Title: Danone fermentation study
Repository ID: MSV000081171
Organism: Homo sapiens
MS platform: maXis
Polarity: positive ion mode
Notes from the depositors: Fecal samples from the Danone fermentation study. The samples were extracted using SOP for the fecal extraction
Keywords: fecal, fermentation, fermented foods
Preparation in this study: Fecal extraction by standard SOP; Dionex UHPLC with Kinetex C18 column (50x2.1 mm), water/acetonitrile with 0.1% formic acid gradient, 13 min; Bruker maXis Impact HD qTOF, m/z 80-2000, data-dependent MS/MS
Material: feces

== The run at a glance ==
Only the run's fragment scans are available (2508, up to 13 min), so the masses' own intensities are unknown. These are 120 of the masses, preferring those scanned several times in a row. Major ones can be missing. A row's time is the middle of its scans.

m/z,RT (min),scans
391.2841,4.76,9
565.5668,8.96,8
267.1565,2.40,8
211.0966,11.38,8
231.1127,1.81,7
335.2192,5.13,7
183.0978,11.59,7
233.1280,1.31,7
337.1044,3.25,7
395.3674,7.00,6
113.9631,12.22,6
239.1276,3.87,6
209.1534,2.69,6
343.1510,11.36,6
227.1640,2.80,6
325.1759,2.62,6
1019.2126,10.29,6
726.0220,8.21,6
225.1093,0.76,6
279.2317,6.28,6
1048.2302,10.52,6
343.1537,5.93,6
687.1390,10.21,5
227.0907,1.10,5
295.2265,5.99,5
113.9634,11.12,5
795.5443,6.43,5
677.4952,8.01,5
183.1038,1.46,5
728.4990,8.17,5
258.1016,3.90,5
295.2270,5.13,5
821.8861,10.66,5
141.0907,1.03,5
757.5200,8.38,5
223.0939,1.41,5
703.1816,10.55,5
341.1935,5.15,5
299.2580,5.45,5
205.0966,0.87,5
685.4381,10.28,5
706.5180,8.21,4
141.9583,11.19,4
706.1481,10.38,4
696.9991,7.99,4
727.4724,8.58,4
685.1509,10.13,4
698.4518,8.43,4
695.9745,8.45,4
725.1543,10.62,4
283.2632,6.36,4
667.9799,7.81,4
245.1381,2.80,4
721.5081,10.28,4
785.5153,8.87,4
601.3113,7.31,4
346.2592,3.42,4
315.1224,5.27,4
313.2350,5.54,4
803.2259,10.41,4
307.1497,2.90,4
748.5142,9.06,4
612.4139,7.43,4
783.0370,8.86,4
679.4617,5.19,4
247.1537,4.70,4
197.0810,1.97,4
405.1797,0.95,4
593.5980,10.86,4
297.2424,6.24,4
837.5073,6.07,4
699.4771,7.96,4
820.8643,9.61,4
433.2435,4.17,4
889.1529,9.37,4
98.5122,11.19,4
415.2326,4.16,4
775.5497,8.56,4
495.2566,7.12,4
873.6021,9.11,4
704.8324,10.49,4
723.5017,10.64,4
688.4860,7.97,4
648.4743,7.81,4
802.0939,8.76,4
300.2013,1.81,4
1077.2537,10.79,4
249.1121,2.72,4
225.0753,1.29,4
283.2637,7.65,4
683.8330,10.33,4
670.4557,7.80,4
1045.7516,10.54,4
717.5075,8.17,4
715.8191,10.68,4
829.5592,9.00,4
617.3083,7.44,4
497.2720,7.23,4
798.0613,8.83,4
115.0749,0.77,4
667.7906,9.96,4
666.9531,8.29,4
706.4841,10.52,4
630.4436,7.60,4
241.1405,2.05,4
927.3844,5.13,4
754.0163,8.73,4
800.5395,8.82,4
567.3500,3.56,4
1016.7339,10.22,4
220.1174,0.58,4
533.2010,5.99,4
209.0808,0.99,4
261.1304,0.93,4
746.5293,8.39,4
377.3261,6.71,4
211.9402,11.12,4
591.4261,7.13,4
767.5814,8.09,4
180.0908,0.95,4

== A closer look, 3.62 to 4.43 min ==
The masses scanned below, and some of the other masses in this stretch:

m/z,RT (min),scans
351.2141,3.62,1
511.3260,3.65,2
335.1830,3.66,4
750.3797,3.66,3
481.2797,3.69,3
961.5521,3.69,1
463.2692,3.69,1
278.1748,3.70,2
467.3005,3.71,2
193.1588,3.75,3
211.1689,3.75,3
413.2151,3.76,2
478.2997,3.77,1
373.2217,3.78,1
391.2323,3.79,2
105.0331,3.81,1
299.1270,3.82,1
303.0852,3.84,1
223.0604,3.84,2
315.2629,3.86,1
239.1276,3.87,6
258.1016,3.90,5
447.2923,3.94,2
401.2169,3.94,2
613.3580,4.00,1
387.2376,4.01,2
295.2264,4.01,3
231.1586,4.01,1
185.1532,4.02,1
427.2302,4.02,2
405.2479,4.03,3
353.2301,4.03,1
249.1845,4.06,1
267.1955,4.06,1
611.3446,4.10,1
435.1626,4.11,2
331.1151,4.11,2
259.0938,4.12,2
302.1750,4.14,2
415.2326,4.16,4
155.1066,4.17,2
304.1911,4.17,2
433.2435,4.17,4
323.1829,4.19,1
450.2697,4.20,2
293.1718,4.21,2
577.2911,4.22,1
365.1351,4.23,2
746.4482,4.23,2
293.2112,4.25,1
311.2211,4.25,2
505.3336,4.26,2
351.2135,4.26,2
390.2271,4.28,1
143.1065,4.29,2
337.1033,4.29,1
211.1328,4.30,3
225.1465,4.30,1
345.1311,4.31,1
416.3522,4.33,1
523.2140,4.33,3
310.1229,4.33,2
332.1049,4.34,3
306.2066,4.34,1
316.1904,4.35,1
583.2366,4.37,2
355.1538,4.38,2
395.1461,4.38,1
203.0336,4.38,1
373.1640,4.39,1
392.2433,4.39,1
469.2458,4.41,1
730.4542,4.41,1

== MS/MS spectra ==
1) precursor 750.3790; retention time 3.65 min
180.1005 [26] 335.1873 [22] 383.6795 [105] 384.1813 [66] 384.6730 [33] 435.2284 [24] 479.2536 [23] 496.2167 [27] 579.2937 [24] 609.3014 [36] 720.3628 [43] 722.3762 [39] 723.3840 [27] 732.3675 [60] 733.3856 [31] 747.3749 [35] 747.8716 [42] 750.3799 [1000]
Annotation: Best ion formula, uncertain: C36H53N7NaO9+. This ion alone may not settle the call.
Peak assignments: 180.1005: C8H12N4O+• | 732.3675: C36H51N7NaO8+ loss of H2O | 750.3799: C36H53N7NaO9+ precursor

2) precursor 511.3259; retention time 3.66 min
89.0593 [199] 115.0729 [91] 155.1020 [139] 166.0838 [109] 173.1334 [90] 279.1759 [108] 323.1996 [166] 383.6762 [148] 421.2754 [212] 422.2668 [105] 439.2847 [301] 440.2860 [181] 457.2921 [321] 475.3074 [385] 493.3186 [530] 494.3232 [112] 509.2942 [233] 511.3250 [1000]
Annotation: The ion is C28H47O8+.

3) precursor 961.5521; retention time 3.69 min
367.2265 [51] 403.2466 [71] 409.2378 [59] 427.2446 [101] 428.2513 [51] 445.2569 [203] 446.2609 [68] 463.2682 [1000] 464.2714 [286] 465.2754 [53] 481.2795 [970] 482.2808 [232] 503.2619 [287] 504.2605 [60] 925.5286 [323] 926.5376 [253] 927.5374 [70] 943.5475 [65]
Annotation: Best ion formula, uncertain: C52H81O16+.
Peak assignments: 367.2265: C24H31O3+ | 403.2466: C24H35O5+ | 409.2378: C26H33O4+ | 445.2569: C26H37O6+ | 463.2682: C26H39O7+ | 481.2795: C26H41O8+ | 503.2619: C28H39O8+ | 925.5286: C52H77O14+ loss of 2 H2O | 926.5376: C52H78O14+•

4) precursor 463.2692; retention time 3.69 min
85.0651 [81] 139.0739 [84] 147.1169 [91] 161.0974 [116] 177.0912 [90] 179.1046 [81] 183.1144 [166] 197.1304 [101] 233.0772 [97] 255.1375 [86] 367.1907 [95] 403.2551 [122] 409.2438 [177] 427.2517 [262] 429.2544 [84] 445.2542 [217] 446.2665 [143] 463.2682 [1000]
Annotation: Best ion formula, uncertain: C26H39O7+.

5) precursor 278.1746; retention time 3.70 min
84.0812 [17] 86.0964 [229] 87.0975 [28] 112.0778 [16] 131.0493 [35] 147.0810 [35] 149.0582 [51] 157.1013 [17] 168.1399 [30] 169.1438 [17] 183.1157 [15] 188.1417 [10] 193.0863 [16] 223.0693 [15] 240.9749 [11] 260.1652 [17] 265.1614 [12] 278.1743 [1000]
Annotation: Ion C16H24NO3+, likely [M+H]+ of C16H23NO3; structure open.
Peak assignments: 84.0812: C5H10N+ loss of C11H14O3 | 86.0964: C5H12N+ loss of C11H12O3 | 131.0493: C9H7O+ loss of C7H17NO2 | 147.0810: C10H11O+ loss of C6H13NO2 | 157.1013: C12H13+ loss of C4H11NO3 | 183.1157: C14H15+ | 193.0863: C11H13O3+ loss of C5H11N | 260.1652: C16H22NO2+ loss of H2O | 278.1743: C16H24NO3+ precursor

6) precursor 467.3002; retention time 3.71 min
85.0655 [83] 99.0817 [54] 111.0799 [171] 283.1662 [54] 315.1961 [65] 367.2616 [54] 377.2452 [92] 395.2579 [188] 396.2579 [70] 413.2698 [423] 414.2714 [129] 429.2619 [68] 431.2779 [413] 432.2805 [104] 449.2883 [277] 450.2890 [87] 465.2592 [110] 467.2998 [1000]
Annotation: Ion C26H43O7+, likely [M+H]+ of C26H42O7; structure open.

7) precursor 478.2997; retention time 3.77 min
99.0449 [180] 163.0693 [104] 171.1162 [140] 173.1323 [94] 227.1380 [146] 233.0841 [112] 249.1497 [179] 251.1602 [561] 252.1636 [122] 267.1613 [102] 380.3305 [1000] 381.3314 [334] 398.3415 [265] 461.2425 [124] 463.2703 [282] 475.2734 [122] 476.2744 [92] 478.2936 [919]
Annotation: Losses from the precursor: SO3 to 398.3415. By mass alone: 173.1323 C13H17+, 171.1162 C13H15+.

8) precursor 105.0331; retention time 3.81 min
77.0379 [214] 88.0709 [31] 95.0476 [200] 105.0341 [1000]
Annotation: The ion is C7H5O+. A better scan would help confirm this.

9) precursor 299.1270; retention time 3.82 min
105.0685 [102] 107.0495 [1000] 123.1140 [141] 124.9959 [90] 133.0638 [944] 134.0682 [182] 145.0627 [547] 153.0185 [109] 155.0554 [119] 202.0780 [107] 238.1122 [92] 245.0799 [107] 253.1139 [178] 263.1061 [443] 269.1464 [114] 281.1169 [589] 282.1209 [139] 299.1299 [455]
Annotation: [M+H]+ of C18H18O4; best candidate, uncertain: Enterolactone, O=C1OCC(Cc2cccc(O)c2)C1Cc1cccc(O)c1.
Peak assignments: 107.0495: C7H7O+ loss of C11H12O3 | 133.0638: C9H9O+ loss of C9H10O3 | 153.0185: C7H5O4+ loss of C11H14 | 202.0780: C16H10+• | 245.0799: C14H13O4+ loss of C4H6 | 263.1061: C18H15O2+ loss of 2 H2O | 281.1169: C18H17O3+ loss of H2O | 299.1299: C18H19O4+ precursor
Candidates for C18H18O4 [M+H]+, with the chance of each: Enterolactone, O=C1OCC(Cc2cccc(O)c2)C1Cc1cccc(O)c1 (0.58) | 3,4-bis[(4-hydroxyphenyl)methyl]oxolan-2-one, O=C1OCC(Cc2ccc(O)cc2)C1Cc1ccc(O)cc1 (0.07) | not listed (0.35)

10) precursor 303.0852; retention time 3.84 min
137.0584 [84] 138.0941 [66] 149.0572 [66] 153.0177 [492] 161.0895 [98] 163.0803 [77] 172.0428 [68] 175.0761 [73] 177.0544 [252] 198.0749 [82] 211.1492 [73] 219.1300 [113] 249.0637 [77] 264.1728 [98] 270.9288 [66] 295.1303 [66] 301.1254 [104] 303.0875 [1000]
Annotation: Best ion formula, uncertain: C16H15O6+.

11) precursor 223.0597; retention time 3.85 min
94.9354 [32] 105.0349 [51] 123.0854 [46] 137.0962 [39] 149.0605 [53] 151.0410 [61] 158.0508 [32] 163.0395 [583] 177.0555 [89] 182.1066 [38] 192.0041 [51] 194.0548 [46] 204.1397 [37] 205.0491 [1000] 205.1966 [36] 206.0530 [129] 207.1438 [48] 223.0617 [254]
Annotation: Ion C11H11O5+, likely [M+H]+ of C11H10O5; structure open. A better scan would help confirm this.
Peak assignments: 163.0395: C9H7O3+ loss of C2H4O2 | 205.0491: C11H9O4+ loss of H2O | 223.0617: C11H11O5+ precursor
Candidates for C11H10O5 [M+H]+, with the chance of each: 2-(5-methoxy-3-oxo-1H-2-benzofuran-1-yl)acetic acid, COc1ccc2c(c1)C(=O)OC2CC(=O)O (0.13) | not listed (0.87)

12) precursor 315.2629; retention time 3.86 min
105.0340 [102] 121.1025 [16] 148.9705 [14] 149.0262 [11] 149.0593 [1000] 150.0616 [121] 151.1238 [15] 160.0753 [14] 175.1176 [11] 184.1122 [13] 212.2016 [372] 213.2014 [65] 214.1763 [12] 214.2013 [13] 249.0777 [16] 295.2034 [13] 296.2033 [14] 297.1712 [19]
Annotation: The ion is C17H35N2O3+. A better scan would help confirm this.
Peak assignments: 105.0340: C7H5O+ | 149.0593: C9H9O2+
Candidates for C17H34N2O3 [M+H]+, with the chance of each: 2-[3-(decanoylamino)propyl-dimethylazaniumyl]acetate, CCCCCCCCCC(=O)NCCC[N+](C)(C)CC(=O)[O-] (0.48) | not listed (0.52)

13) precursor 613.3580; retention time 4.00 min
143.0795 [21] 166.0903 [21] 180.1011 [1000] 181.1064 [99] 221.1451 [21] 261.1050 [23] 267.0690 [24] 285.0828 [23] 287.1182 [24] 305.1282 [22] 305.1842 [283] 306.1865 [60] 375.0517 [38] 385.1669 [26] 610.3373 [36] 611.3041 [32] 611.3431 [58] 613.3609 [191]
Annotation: Best ion formula, uncertain: C33H49N4O7+.
Peak assignments: 180.1011: C10H14NO2+ | 305.1842: C17H25N2O3+ | 613.3609: C33H49N4O7+ precursor

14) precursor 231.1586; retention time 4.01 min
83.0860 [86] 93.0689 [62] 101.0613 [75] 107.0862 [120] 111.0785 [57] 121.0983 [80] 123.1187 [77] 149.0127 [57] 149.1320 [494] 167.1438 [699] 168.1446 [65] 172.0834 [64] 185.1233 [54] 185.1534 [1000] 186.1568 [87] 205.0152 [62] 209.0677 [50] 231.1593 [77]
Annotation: Ion C12H23O4+, likely [M+H]+ of C12H22O4; structure open.
Peak assignments: 83.0860: C6H11+ loss of C6H12O4 | 93.0689: C7H9+ | 107.0862: C8H11+ | 149.1320: C11H17+ | 185.1534: C11H21O2+ loss of CH2O2 | 231.1593: C12H23O4+ precursor

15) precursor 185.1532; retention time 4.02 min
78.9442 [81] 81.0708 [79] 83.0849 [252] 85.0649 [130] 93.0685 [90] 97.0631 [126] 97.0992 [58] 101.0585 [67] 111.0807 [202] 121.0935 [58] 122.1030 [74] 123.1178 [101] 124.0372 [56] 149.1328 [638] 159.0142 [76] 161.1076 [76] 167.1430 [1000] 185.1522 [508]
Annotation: [M+H]+ of C11H20O2; best candidate, uncertain: delta-Undecalactone, CCCCCCC1CCCC(=O)O1. Likely class: Lactones. A better scan would help confirm this.
Peak assignments: 83.0849: C6H11+ loss of C5H10O2 | 85.0649: C5H9O+ loss of C6H12O | 111.0807: C7H11O+ loss of C4H10O | 149.1328: C11H17+ loss of 2 H2O | 167.1430: C11H19O+ loss of H2O | 185.1522: C11H21O2+ precursor
Candidates for C11H20O2 [M+H]+, with the chance of each: delta-Undecalactone, CCCCCCC1CCCC(=O)O1 (0.54) | CCCCCCC1(C)CCC(=O)O1 (0.14) | 5-Hexyl-4-methyldihydrofuran-2(3H)-one, CCCCCCC1OC(=O)CC1C (0.05) | not listed (0.27)

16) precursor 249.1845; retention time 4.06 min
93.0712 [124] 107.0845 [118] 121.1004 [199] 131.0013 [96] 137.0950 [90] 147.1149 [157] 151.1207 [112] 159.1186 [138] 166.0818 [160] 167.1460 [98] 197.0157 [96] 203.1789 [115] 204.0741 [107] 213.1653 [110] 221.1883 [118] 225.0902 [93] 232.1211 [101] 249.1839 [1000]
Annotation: The ion is C16H25O2+.

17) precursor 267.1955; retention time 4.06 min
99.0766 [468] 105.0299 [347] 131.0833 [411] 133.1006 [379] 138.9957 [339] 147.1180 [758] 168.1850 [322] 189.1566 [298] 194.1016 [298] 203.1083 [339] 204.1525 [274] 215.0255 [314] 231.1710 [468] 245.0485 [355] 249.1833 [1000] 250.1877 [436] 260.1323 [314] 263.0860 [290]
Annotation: The ion is C16H27O3+.

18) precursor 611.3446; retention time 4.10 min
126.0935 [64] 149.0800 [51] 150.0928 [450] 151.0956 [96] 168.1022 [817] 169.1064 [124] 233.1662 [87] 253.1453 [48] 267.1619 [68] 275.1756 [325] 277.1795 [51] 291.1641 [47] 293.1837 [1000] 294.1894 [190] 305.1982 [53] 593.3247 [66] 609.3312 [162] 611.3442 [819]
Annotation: Ion C33H47N4O7+, likely [M+H]+ of C33H46N4O7; structure open.
Peak assignments: 149.0800: C6H13O4+ | 168.1022: C9H14NO2+ | 275.1756: C16H23N2O2+ | 611.3442: C33H47N4O7+ precursor

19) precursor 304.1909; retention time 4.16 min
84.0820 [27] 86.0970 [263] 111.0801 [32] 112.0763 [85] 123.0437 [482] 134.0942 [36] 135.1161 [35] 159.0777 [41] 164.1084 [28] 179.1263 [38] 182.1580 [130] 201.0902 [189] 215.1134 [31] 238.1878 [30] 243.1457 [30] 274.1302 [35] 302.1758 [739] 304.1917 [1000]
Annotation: Best ion formula, uncertain: C18H26NO3+.
Peak assignments: 86.0970: C5H12N+ | 111.0801: C7H11O+ loss of C11H15NO2 | 112.0763: C6H10NO+ loss of C12H16O2 | 123.0437: C7H7O2+ loss of C11H19NO | 135.1161: C10H15+ loss of C8H11NO3 | 201.0902: C13H13O2+ loss of C5H13NO | 304.1917: C18H26NO3+ precursor

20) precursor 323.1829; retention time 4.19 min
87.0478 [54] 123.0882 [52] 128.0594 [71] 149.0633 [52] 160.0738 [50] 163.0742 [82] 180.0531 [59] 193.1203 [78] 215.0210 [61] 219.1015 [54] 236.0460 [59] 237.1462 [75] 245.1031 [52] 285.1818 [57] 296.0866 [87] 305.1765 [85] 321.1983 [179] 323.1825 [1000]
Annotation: Unassigned.

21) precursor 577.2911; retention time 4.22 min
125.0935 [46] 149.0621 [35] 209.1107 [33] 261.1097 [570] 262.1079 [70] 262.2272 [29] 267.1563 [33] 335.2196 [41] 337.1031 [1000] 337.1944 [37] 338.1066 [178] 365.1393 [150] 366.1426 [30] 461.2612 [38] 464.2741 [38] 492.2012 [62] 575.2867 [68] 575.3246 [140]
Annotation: Ranked ion formulas (unconfirmed): C28H46N2NaO7S+ 0.11.

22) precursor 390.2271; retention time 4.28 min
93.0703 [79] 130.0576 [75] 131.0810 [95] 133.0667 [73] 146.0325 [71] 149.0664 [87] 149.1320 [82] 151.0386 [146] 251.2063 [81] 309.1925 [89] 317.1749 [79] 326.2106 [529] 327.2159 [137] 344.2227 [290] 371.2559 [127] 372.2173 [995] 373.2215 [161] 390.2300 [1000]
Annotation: Losses from the precursor: H2O to 372.2173, CH2O2 + H2O to 326.2106. Ranked ion formulas (unconfirmed): C22H32NO5+ 0.96. The first would be C22H31NO5 as [M+H]+. If C22H32NO5+: fragment formulas: 372.2173 C22H30NO4+, 344.2227 C21H30NO3+, 326.2106 C21H28NO2+, 317.1749 C19H25O4+, 151.0386 C8H7O3+, 149.1320 C11H17+, 93.0703 C7H9+.

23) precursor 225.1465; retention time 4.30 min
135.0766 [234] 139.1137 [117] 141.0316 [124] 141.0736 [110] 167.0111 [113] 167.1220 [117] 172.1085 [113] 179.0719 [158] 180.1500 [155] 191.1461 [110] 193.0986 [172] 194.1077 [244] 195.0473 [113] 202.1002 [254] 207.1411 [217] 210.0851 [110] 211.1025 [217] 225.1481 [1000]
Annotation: Not annotated.

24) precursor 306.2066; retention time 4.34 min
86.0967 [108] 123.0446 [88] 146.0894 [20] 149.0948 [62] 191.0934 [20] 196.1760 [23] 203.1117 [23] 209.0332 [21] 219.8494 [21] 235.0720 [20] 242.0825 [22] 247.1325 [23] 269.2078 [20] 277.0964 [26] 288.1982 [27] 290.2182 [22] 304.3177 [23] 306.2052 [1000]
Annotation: The ion is C18H28NO3+.

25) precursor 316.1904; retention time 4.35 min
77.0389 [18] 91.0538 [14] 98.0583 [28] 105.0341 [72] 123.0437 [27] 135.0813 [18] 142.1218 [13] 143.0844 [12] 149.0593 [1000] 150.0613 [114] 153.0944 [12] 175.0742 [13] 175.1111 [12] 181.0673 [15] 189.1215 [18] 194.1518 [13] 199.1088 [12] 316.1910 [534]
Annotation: Best ion formula, uncertain: C19H26NO3+.
Peak assignments: 105.0341: C7H5O+ | 149.0593: C9H9O2+ loss of C10H17NO | 316.1910: C19H26NO3+ precursor
Candidates for C19H22O3 [M+NH4]+, with the chance of each: 2-(4-tert-butylphenoxy)ethyl benzoate, CC(C)(C)c1ccc(OCCOC(=O)c2ccccc2)cc1 (0.23) | not listed (0.77)

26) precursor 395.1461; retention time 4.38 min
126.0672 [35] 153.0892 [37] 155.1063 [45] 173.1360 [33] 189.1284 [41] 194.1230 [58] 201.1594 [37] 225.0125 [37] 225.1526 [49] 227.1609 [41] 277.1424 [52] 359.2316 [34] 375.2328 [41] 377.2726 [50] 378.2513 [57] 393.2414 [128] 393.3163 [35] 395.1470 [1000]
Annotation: The ion is C21H24NaO6+. This ion alone may not settle the call.

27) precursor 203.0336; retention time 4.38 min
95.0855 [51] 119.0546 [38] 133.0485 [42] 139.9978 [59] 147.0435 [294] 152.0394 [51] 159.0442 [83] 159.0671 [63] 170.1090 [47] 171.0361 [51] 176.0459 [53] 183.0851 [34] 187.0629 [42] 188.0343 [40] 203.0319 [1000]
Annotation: Losses from the precursor: CO2 to 159.0442. Ranked ion formulas (unconfirmed): C11H7O4+ 0.17.

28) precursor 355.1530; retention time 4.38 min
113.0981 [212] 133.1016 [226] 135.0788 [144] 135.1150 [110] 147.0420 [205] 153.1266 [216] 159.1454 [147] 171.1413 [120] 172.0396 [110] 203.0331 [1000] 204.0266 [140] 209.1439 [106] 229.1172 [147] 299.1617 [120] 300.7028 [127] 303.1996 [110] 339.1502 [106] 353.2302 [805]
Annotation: Best ion formula, uncertain: C21H23O5+. Some main peaks are unassigned, so the spectrum may be mixed.

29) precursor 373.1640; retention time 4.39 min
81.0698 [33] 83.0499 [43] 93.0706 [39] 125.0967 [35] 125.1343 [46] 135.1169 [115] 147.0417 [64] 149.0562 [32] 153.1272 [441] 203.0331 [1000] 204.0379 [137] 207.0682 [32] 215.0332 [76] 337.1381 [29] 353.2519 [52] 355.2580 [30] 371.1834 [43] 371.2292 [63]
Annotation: Ion C21H25O6+, likely [M+H]+ of C21H24O6; structure open. A better scan would help confirm this.
Peak assignments: 83.0499: C5H7O+ | 135.1169: C10H15+ | 153.1272: C10H17O+ | 203.0331: C11H7O4+ loss of C10H18O2 | 215.0332: C12H7O4+ loss of C9H18O2
Candidates for C21H24O6 [M+H]+, with the chance of each: 6',7'-Dihydroxybergamottin, CC(=CCOc1c2ccoc2cc2oc(=O)ccc12)CCC(O)C(C)(C)O (0.41) | CC(=CCOc1c2occc2cc2ccc(=O)oc12)CCC(O)C(C)(C)O (0.12) | CC(=CCOc1cc(=O)oc2cc3occc3cc12)CCC(O)C(C)(C)O (0.09) | not listed (0.38)

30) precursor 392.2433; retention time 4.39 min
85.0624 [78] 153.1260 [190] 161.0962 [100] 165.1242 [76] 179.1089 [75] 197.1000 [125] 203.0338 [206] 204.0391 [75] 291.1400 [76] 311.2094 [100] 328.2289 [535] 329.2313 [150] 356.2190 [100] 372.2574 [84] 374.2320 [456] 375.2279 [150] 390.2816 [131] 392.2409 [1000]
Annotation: Best ion formula, uncertain: C22H34NO5+.

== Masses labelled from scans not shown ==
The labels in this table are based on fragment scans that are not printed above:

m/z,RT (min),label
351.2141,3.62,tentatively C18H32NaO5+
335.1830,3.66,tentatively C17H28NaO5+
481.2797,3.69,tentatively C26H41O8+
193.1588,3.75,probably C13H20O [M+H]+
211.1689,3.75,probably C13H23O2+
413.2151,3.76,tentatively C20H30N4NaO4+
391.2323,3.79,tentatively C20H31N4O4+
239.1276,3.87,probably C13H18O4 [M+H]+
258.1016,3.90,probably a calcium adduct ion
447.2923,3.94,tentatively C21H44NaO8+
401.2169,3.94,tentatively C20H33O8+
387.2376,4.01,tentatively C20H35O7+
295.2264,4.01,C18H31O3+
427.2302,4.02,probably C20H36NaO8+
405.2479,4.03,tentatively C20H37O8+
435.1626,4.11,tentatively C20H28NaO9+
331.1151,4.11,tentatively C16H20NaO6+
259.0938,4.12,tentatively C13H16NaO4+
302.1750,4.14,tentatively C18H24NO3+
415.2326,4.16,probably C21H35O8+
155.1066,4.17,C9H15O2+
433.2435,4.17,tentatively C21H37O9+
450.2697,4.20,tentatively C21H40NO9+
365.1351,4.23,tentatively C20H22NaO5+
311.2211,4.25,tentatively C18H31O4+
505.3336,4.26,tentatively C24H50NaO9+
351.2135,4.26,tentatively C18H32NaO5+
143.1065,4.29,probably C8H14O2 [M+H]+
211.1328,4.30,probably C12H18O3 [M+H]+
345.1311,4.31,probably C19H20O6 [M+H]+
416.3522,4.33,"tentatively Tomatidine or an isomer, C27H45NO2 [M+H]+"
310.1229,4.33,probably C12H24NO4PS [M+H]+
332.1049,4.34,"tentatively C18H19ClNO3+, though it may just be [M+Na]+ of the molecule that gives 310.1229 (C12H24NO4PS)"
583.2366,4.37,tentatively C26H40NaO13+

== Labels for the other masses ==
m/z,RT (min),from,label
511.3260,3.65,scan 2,probably C28H47O8+
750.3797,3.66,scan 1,tentatively C36H53N7NaO9+
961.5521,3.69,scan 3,tentatively C52H81O16+
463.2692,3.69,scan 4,tentatively C26H39O7+
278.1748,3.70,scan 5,probably C16H23NO3 [M+H]+
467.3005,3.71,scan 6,probably C26H42O7 [M+H]+
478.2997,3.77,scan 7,unknown
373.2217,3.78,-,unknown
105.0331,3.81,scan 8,probably C7H5O+
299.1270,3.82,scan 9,"tentatively Enterolactone, C18H18O4 [M+H]+"
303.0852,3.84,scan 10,tentatively C16H15O6+
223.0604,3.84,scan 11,probably C11H10O5 [M+H]+
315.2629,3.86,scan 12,probably C17H35N2O3+
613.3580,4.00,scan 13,tentatively C33H49N4O7+
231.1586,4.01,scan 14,probably C12H22O4 [M+H]+
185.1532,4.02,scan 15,"tentatively delta-Undecalactone, C11H20O2 [M+H]+"
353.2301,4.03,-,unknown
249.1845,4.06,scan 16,probably C16H25O2+
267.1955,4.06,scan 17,probably C16H27O3+
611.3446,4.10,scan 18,probably C33H46N4O7 [M+H]+
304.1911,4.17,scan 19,tentatively C18H26NO3+
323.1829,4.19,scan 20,unknown
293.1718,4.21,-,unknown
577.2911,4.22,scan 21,unknown
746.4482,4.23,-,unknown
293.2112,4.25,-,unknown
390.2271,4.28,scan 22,unknown
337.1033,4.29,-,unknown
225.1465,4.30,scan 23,unknown
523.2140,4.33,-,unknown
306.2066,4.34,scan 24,probably C18H28NO3+
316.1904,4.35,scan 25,tentatively C19H26NO3+
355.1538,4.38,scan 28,tentatively C21H23O5+ (the spectrum may be mixed)
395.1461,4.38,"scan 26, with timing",probably [M+Na]+ of the molecule that gives 373.1640 (C21H24O6)
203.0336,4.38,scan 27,unknown
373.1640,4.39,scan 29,probably C21H24O6 [M+H]+
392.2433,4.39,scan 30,tentatively C22H34NO5+
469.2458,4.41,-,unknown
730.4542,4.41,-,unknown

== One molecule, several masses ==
- At 4.39 min, 2 masses probably come from one molecule, C21H24O6: 373.1640 [M+H]+ and 395.1461 [M+Na]+.